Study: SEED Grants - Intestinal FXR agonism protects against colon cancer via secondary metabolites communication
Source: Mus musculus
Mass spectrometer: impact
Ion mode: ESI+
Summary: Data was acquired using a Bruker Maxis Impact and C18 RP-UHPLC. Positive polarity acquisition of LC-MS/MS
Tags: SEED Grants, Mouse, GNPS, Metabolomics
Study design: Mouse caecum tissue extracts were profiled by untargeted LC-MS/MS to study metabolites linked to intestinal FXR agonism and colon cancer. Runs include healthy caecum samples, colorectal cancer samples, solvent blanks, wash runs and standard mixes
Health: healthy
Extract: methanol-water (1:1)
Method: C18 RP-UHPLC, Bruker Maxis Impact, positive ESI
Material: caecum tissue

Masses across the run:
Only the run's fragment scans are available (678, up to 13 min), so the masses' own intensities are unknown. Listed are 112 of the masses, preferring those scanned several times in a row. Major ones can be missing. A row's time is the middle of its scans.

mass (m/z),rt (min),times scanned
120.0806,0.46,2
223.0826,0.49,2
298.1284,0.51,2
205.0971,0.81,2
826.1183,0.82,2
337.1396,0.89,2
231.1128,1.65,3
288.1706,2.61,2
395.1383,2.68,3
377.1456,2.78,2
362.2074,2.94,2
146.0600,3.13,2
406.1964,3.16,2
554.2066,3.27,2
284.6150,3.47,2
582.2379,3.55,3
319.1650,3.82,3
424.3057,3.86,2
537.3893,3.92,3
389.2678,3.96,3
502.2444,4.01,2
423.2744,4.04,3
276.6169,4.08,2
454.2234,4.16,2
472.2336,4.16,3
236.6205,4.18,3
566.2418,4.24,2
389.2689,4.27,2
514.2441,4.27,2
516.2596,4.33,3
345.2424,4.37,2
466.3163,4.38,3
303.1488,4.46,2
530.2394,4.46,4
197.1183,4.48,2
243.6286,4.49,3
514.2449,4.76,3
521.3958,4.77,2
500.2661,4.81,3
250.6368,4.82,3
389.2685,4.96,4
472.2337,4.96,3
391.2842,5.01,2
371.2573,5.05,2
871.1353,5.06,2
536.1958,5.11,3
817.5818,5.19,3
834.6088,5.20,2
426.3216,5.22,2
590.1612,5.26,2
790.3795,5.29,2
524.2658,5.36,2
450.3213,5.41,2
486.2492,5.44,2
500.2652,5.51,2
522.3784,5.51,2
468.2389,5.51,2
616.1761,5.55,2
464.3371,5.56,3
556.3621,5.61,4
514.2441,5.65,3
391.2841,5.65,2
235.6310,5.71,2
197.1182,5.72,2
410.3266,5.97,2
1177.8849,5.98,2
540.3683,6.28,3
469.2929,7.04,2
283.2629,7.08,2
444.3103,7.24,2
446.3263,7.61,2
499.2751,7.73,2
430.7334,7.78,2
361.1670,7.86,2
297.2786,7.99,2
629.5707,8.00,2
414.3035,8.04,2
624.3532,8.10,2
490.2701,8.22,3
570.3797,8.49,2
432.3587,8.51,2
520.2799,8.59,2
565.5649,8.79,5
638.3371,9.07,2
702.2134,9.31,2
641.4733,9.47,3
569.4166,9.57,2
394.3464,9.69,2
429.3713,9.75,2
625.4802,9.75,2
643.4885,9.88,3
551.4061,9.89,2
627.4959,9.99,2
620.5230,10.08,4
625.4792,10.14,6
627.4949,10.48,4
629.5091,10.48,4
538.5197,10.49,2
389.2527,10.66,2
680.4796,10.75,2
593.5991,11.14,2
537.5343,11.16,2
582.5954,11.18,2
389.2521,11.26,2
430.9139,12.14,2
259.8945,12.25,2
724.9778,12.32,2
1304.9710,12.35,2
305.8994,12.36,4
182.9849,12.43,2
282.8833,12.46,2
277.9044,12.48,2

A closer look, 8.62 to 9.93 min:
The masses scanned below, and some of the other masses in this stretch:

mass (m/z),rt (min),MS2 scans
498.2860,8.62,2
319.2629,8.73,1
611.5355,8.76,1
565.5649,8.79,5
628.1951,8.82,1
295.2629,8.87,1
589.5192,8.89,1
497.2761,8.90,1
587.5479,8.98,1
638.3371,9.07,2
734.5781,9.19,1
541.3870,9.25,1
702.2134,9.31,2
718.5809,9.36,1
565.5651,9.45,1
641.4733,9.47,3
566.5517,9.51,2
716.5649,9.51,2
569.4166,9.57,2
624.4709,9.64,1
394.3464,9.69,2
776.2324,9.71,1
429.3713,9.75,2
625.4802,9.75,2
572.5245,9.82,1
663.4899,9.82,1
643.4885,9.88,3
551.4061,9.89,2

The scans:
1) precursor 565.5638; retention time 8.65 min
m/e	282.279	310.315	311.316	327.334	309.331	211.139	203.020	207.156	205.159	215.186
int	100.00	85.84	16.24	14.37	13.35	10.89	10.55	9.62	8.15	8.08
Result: Best ion formula, uncertain: C36H73N2O2+. This scan alone may not settle the call.

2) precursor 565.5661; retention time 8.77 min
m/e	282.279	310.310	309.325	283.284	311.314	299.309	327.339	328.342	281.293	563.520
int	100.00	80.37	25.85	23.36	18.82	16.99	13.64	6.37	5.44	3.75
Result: Likely N-[2-(hexadecanoylamino)ethyl]octadecanamide, CCCCCCCCCCCCCCCCCC(=O)NCCNC(=O)CCCCCCCCCCCCCCC or a close isomer (C36H72N2O2, [M+H]+). Likely class: Fatty Acyls. This scan alone may not settle the call.

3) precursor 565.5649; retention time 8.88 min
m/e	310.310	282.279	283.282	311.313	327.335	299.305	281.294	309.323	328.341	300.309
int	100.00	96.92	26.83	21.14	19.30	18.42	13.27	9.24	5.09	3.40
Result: Likely N-[2-(hexadecanoylamino)ethyl]octadecanamide, CCCCCCCCCCCCCCCCCC(=O)NCCNC(=O)CCCCCCCCCCCCCCC or a close isomer (C36H72N2O2, [M+H]+).

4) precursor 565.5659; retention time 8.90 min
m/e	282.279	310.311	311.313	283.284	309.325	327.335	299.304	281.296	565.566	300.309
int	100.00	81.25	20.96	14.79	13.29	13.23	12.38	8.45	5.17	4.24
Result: Likely N-[2-(hexadecanoylamino)ethyl]octadecanamide, CCCCCCCCCCCCCCCCCC(=O)NCCNC(=O)CCCCCCCCCCCCCCC or a close isomer (C36H72N2O2, [M+H]+).

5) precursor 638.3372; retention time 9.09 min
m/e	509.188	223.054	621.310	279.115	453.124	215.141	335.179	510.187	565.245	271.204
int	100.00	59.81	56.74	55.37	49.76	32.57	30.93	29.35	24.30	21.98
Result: Ion formula C33H54NO7P2+; adduct and structure open.

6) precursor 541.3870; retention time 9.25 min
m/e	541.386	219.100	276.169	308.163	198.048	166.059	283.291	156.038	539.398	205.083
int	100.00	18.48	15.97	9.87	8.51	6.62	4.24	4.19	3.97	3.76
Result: Not annotated.

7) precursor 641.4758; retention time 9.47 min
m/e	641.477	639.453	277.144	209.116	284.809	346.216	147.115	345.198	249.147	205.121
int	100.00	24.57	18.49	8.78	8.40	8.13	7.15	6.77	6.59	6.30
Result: Unassigned.

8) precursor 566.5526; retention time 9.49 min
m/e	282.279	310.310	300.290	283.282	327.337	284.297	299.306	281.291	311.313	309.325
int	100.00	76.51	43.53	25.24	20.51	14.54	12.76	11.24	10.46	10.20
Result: Best ion formula, uncertain: C36H72NO3+. This scan alone may not settle the call.

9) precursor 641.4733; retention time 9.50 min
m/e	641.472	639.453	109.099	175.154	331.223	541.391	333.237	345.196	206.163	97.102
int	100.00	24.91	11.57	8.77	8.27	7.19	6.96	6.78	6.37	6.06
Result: No annotation.

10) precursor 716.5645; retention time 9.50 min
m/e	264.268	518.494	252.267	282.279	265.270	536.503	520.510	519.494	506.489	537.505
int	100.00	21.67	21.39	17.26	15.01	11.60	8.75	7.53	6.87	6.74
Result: Likely the lipid HexCer 34:1;O3 (C40H77NO9, [M+H]+).

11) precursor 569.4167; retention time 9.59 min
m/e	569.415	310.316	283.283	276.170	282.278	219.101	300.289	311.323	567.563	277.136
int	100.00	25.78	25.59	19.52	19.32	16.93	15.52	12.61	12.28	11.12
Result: No annotation.

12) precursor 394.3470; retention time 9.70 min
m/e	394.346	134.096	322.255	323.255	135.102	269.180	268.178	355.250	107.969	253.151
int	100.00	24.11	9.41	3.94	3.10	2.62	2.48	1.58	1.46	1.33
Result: Likely formula C28H43N ([M+H]+, ion C28H44N+). This scan alone may not settle the call.

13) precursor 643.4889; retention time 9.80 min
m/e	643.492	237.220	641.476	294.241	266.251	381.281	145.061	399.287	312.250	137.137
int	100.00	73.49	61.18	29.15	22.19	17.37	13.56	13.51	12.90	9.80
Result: No annotation.

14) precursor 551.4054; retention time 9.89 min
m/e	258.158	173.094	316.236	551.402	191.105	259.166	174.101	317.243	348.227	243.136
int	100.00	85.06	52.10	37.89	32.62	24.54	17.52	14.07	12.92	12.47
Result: No annotation.

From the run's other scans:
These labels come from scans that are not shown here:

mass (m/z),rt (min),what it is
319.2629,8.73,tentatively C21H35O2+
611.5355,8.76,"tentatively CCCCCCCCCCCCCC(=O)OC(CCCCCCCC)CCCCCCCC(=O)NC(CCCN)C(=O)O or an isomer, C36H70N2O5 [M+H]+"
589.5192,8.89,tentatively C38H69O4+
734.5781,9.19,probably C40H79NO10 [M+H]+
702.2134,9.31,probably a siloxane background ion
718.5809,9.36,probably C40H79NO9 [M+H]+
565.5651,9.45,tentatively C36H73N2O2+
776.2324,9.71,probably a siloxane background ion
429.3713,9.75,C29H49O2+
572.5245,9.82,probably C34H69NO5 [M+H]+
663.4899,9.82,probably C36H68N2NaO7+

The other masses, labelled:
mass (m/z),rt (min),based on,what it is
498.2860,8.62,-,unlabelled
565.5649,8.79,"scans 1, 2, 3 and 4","likely N-[2-(hexadecanoylamino)ethyl]octadecanamide or an isomer, C36H72N2O2 [M+H]+, usually a lab contaminant"
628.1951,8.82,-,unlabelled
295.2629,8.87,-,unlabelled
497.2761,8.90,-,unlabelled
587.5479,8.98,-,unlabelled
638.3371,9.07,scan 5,probably C33H54NO7P2+
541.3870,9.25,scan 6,unlabelled
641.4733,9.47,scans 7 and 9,unlabelled
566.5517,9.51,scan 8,tentatively C36H72NO3+
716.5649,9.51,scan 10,"likely HexCer 34:1;O3, C40H77NO9 [M+H]+"
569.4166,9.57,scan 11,unlabelled
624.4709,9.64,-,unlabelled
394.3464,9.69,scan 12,probably C28H43N [M+H]+
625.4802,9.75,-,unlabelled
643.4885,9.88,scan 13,unlabelled
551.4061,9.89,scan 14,unlabelled